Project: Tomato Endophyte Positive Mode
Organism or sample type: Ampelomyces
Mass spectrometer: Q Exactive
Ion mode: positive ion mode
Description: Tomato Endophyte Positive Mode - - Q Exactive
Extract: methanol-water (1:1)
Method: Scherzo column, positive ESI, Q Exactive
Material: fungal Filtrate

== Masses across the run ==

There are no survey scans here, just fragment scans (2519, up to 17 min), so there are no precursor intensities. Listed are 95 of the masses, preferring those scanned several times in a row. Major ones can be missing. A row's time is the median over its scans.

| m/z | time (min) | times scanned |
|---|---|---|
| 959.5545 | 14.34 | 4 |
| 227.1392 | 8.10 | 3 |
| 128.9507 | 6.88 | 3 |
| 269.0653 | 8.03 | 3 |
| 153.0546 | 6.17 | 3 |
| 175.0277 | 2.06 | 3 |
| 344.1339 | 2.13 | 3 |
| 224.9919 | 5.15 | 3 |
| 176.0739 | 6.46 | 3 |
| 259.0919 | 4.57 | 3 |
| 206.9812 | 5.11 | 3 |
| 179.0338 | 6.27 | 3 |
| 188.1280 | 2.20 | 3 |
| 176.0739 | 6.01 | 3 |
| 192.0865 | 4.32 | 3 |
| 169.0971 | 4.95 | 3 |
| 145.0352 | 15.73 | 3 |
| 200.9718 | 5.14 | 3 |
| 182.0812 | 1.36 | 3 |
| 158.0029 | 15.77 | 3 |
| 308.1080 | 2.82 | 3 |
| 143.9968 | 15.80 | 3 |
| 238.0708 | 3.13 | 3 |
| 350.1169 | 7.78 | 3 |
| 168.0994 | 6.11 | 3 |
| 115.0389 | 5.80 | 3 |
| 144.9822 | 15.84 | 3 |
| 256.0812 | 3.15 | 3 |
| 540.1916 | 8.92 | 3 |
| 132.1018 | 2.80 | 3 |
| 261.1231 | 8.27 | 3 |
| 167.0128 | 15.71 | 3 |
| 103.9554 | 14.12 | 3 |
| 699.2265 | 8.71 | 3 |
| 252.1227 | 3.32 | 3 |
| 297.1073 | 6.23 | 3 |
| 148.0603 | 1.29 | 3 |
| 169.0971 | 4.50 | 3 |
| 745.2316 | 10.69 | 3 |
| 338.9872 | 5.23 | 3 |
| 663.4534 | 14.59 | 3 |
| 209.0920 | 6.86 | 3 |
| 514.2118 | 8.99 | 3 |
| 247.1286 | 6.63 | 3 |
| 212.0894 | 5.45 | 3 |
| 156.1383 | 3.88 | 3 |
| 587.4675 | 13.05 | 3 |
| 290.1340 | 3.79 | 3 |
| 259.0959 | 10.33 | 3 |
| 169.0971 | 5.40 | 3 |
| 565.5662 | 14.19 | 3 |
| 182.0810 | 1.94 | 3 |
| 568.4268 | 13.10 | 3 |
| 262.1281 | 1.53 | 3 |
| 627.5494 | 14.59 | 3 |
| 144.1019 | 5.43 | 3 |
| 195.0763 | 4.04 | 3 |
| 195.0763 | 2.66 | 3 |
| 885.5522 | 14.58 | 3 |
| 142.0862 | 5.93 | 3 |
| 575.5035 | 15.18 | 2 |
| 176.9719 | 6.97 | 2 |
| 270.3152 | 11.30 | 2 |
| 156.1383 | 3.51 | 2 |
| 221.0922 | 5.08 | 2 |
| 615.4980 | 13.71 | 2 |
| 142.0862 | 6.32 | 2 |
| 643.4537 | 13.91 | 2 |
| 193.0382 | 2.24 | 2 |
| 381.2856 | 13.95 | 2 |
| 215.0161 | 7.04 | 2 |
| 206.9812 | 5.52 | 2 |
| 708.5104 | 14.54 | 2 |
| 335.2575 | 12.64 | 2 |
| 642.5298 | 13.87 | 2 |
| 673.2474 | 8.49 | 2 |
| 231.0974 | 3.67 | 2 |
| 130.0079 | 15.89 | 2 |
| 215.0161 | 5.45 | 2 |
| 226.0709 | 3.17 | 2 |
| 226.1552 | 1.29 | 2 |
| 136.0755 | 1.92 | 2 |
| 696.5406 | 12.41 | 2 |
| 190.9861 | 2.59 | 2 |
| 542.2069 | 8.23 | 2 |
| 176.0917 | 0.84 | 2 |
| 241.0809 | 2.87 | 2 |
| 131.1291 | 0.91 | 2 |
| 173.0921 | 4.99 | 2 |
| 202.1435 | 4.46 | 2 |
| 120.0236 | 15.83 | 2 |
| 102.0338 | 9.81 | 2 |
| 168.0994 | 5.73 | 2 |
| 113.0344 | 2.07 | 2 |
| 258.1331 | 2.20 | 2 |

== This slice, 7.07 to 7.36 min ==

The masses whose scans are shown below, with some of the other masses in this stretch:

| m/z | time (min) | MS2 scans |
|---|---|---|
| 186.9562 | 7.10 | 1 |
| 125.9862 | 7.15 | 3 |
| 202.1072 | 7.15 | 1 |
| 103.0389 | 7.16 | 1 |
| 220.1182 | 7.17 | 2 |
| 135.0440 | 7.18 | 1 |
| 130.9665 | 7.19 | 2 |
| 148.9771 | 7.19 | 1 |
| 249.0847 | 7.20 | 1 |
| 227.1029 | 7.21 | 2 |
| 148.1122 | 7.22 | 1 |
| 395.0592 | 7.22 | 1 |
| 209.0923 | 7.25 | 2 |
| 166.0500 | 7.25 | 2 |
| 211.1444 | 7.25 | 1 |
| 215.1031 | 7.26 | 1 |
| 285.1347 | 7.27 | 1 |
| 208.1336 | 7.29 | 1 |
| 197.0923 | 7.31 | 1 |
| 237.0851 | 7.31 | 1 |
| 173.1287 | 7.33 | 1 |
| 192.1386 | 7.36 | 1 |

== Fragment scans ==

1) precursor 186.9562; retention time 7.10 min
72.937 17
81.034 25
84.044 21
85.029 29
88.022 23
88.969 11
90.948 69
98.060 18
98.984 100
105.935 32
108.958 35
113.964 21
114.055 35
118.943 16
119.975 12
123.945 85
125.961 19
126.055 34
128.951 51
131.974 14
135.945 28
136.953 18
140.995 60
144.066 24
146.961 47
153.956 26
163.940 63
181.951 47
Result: Reads as inorganic or metal-containing ion. (p = 0.80)

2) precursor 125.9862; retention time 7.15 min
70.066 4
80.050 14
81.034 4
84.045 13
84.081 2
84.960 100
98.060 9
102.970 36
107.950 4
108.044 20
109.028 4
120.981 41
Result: Probably not a sample metabolite as such: calcium adduct ion, CaC3H4NO2+. (p = 0.65)

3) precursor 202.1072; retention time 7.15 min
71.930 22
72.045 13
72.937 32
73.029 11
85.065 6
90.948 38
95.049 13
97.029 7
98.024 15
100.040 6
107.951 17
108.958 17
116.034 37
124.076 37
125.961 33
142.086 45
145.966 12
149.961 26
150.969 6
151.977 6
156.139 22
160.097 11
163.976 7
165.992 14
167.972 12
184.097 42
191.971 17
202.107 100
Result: Composition C9H16NO4+; not identified further.

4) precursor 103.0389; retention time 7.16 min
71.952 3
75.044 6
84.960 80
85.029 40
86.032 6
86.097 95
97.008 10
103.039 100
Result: Losses from the precursor: H2O to 85.029. By mass alone: 85.029 C4H5O2+, 75.044 C3H7O2+. Formula: undetermined. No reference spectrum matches.

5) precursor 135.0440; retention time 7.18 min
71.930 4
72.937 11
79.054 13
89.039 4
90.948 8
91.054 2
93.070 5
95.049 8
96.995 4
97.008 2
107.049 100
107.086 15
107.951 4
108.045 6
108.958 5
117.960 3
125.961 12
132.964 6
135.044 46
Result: Composition C8H7O2+; not identified further. (p = 1.00).
Annotated peaks:
m/z 79.054 C6H7+ loss of C2O2
m/z 89.039 C7H5+ loss of CH2O2
m/z 107.049 C7H7O+ loss of CO
m/z 135.044 precursor
Ranked candidates:
0.09 Mandelic acid, O=C(O)C(O)c1ccccc1 as [M+H-H2O]+
0.05 Phenoxyacetic acid, O=C(O)COc1ccccc1 as [M+H-H2O]+
0.04 4-hydroxyphenylacetic acid, O=C(O)Cc1ccc(O)cc1 as [M+H-H2O]+
0.04 2-Coumaranone, O=C1Cc2ccccc2O1 as [M+H]+
0.03 3-Hydroxyphenylacetic acid, O=C(O)Cc1cccc(O)c1 as [M+H-H2O]+
0.75 other

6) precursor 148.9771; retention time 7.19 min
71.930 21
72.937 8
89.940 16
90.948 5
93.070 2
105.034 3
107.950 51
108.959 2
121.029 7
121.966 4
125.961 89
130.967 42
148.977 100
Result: Probably not a sample metabolite as such: iron adduct ion, FeC2H7NO3+. (p = 0.97)

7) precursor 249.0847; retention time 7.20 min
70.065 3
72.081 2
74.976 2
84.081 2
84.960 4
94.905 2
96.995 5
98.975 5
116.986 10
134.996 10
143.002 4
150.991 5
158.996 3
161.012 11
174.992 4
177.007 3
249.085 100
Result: Composition C10H14N2NaO4+; not identified further. Another ion of the same compound would help confirm this.

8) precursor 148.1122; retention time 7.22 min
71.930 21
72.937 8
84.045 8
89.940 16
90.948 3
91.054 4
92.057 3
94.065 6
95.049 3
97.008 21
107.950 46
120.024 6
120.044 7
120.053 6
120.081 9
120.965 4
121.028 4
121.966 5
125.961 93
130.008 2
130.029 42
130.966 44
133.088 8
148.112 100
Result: Best ion formula, uncertain: C10H14N+. Possibly formed in the source. Much of the strong signal is not assigned to this ion.

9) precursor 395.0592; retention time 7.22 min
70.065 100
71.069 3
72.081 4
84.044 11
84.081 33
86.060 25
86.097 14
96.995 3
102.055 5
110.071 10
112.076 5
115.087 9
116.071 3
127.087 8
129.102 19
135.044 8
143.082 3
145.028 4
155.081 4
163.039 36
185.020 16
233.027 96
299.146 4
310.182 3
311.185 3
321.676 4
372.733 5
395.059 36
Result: By mass alone: 129.102 C6H13N2O+, 127.087 C6H11N2O+, 115.087 C5H11N2O+, 110.071 C5H8N3+, 86.097 C5H12N+, 86.060 C4H8NO+, 84.081 C5H10N+, 84.044 C4H6NO+, 70.065 C4H8N+. Tentative formulas, best first: C14H15N6O4S2+ 0.43. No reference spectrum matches.

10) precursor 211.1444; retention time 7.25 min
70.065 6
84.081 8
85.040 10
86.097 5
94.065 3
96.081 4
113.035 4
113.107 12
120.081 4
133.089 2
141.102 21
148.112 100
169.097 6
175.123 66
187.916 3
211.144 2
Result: Best ion formula, uncertain: C11H19N2O2+. (p = 0.89).
Annotated peaks:
m/z 70.065 C4H8N+
m/z 84.081 C5H10N+
m/z 85.040 C3H5N2O+
m/z 86.097 C5H12N+
m/z 96.081 C6H10N+
m/z 113.035 C4H5N2O2+ loss of C7H14
m/z 113.107 C6H13N2+ loss of C5H6O2
m/z 141.102 C7H13N2O+ loss of C4H6O
m/z 148.112 C10H14N+ loss of CH5NO2
m/z 169.097 C8H13N2O2+ loss of C3H6
m/z 175.123 C11H15N2+ loss of 2 H2O
m/z 211.144 precursor

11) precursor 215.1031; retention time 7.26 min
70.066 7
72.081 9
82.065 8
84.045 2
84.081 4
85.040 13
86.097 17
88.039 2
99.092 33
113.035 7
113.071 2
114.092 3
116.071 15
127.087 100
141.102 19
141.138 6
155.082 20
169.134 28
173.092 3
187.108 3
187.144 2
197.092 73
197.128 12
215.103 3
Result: Likely formula C9H14N2O4 ([M+H]+, ion C9H15N2O4+). (p = 0.98). Likely class: Carboxylic acids and derivatives.
Annotated peaks:
m/z 70.066 C4H8N+
m/z 72.081 C4H10N+
m/z 82.065 C5H8N+
m/z 85.040 C3H5N2O+
m/z 86.097 C5H12N+
m/z 99.092 C5H11N2+
m/z 113.035 C4H5N2O2+
m/z 116.071 C5H10NO2+ loss of C4H5NO2
m/z 127.087 C6H11N2O+ loss of C3H4O3
m/z 141.102 C7H13N2O+ loss of C2H2O3
m/z 155.082 C7H11N2O2+ loss of C2H4O2
m/z 197.092 C9H13N2O3+ loss of H2O
m/z 215.103 precursor
Ranked candidates for C9H14N2O4 [M+H]+:
0.10 Cairomycin A, CC(C)C1NC(=O)C(CC(=O)O)NC1=O
0.90 other

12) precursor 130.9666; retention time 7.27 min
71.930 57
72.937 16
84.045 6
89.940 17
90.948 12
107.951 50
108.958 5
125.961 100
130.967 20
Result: Reads as inorganic or metal-containing ion. (p = 0.80)

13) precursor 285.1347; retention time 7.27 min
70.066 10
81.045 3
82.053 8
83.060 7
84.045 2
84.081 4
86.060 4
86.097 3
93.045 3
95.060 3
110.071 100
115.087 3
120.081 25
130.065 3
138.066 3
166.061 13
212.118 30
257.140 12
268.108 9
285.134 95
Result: Likely CYCLO(-HIS-PHE), O=C1NC(Cc2cnc[nH]2)C(=O)NC1Cc1ccccc1 or a close isomer (C15H16N4O2, [M+H]+). (p = 0.71).
Annotated peaks:
m/z 70.066 C4H8N+
m/z 83.060 C4H7N2+
m/z 110.071 C5H8N3+
m/z 120.081 C8H10N+
m/z 166.061 C7H8N3O2+
m/z 212.118 C13H14N3+ loss of C2H3NO2
m/z 257.140 C14H17N4O+ loss of CO
m/z 268.108 C15H14N3O2+ loss of NH3
m/z 285.134 precursor

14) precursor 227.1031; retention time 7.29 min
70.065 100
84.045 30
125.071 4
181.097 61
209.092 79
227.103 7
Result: Tentatively Cyclo(Pro-Glu), O=C(O)CCC1NC(=O)C2CCCN2C1=O or a related isomer (C10H14N2O4, [M+H]+). (p = 0.63). Likely class: Carboxylic acids and derivatives.
Annotated peaks:
m/z 70.065 C4H8N+
m/z 84.045 C4H6NO+
m/z 125.071 C6H9N2O+
m/z 181.097 C9H13N2O2+ loss of CH2O2
m/z 209.092 C10H13N2O3+ loss of H2O
m/z 227.103 precursor

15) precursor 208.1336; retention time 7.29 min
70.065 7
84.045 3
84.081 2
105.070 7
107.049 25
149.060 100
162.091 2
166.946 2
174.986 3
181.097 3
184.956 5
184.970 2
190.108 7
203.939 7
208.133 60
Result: Composition C12H18NO2+; not identified further. (p = 0.99).
Annotated peaks:
m/z 70.065 C4H8N+
m/z 105.070 C8H9+
m/z 107.049 C7H7O+
m/z 149.060 C9H9O2+ loss of C3H9N
m/z 208.133 precursor
Ranked candidates:
0.10 C[N+](C)(C)Cc1ccc(CC(=O)O)cc1 as [M]+ (in silico)
0.05 Phenylalanine betaine, C[N+](C)(C)C(Cc1ccccc1)C(=O)[O-] as [M]+
0.85 other

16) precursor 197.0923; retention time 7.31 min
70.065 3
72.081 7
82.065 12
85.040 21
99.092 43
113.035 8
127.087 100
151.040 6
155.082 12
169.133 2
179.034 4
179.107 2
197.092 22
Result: Elutes with scan 11, and together they fit one molecule, C9H14N2O4, as [M+H]+ there and [M+H-H2O]+ here. That would make the ion C9H13N2O3+.
Annotated peaks:
m/z 72.081 C4H10N+
m/z 82.065 C5H8N+
m/z 85.040 C3H5N2O+
m/z 99.092 C5H11N2+ loss of C4H2O3
m/z 113.035 C4H5N2O2+ loss of C5H8O
m/z 127.087 C6H11N2O+ loss of C3H2O2
m/z 151.040 C8H7O3+ loss of CH6N2
m/z 155.082 C7H11N2O2+ loss of C2H2O
m/z 197.092 precursor

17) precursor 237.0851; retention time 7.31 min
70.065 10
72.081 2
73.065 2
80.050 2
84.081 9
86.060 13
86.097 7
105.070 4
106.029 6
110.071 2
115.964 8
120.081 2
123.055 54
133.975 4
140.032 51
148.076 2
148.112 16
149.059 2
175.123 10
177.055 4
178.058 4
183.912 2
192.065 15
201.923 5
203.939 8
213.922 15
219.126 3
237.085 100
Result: Elutes with scan 11, and the two masses fit one molecule, C9H14N2O4, as [M+H]+ there and [M+Na]+ here. The ion is then C9H14N2NaO4+.
Annotated peaks:
m/z 70.065 C4H8N+
m/z 80.050 C5H6N+
m/z 84.081 C5H10N+
m/z 86.060 C4H8NO+
m/z 86.097 C5H12N+
m/z 105.070 C8H9+
m/z 106.029 C6H4NO+
m/z 120.081 C8H10N+
m/z 123.055 C6H7N2O+
m/z 140.032 C4H7NNaO3+ loss of C5H7NO
m/z 237.085 precursor

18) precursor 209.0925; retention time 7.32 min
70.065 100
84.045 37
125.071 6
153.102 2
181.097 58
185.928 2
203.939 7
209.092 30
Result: Composition C10H13N2O3+; not identified further. (p = 1.00).
Annotated peaks:
m/z 70.065 C4H8N+
m/z 84.045 C4H6NO+
m/z 125.071 C6H9N2O+ loss of C4H4O2
m/z 181.097 C9H13N2O2+ loss of CO
m/z 209.092 precursor
Ranked candidates:
0.21 1,7-diazatricyclo[7.3.0.03,7]dodecane-2,6,8-trione, O=C1C2CCC(=O)N2C(=O)C2CCCN12 as [M+H]+
0.10 Cyclo(Pro-Glu), O=C(O)CCC1NC(=O)C2CCCN2C1=O as [M+H-H2O]+
0.06 PyroGlu-Pro, O=C1CCC(C(=O)N2CCCC2C(=O)O)N1 as [M+H-H2O]+
0.63 other

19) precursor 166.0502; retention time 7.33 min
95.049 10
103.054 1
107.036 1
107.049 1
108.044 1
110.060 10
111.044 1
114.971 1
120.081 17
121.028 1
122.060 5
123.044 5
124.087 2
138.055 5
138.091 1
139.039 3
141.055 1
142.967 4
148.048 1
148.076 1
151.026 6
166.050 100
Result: Likely formula C8H7NO3 ([M+H]+, ion C8H8NO3+). (p = 0.87).
Annotated peaks:
m/z 95.049 C6H7O+ loss of C2HNO2
m/z 107.049 C7H7O+ loss of CHNO2
m/z 108.044 C6H6NO+ loss of C2H2O2
m/z 110.060 C6H8NO+ loss of C2O2
m/z 111.044 C6H7O2+ loss of C2HNO
m/z 122.060 C7H8NO+ loss of CO2
m/z 123.044 C7H7O2+ loss of HNCO
m/z 138.055 C7H8NO2+ loss of CO
m/z 139.039 C7H7O3+ loss of HCN
m/z 151.026 C7H5NO3+•
m/z 166.050 precursor
Ranked candidates for C8H7NO3 [M+H]+:
0.45 Coixol, COc1ccc2nc(O)oc2c1
0.11 5-methoxy-3H-1,3-benzoxazol-2-one, COc1ccc2oc(=O)[nH]c2c1
0.44 other

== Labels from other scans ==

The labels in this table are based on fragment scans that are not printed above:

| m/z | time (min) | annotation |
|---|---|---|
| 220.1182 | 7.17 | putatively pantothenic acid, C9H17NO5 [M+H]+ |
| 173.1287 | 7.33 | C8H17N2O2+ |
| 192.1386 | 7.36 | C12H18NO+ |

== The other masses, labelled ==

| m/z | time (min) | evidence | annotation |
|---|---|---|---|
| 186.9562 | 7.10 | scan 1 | probably an inorganic or metal-containing ion |
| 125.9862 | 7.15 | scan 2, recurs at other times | probably a calcium adduct ion (perhaps background, or a peak's tail) |
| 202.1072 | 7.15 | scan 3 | probably C9H16NO4+ |
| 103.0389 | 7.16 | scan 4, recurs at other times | unlabelled (perhaps background, or a peak's tail) |
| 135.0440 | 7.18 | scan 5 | C8H7O2+ |
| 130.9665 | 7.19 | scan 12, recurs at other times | probably an inorganic or metal-containing ion (perhaps background, or a peak's tail) |
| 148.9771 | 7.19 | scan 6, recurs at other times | probably an iron adduct ion (perhaps background, or a peak's tail) |
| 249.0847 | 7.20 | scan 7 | probably C10H14N2NaO4+ |
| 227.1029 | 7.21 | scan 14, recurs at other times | tentatively Cyclo(Pro-Glu) or an isomer, C10H14N2O4 [M+H]+ (perhaps background, or a peak's tail) |
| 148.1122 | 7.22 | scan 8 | tentatively C10H14N+ (the spectrum may be mixed) |
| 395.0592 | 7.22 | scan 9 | unlabelled |
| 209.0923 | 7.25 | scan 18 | C10H13N2O3+ |
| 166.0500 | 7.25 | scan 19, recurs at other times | probably C8H7NO3 [M+H]+ (perhaps background, or a peak's tail) |
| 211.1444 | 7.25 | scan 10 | tentatively C11H19N2O2+ |
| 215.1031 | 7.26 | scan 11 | probably C9H14N2O4 [M+H]+ |
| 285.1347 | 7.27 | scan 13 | likely CYCLO(-HIS-PHE) or an isomer, C15H16N4O2 [M+H]+ |
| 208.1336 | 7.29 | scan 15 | C12H18NO2+ |
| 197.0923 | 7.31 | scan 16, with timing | probably [M+H-H2O]+ of the molecule that gives 215.1031 (C9H14N2O4) |
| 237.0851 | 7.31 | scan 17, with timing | probably [M+Na]+ of the molecule that gives 215.1031 (C9H14N2O4) |

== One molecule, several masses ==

- At 7.26 min, 3 masses probably come from one molecule, C9H14N2O4: 215.1031 [M+H]+, 237.0851 [M+Na]+ and 197.0923 [M+H-H2O]+.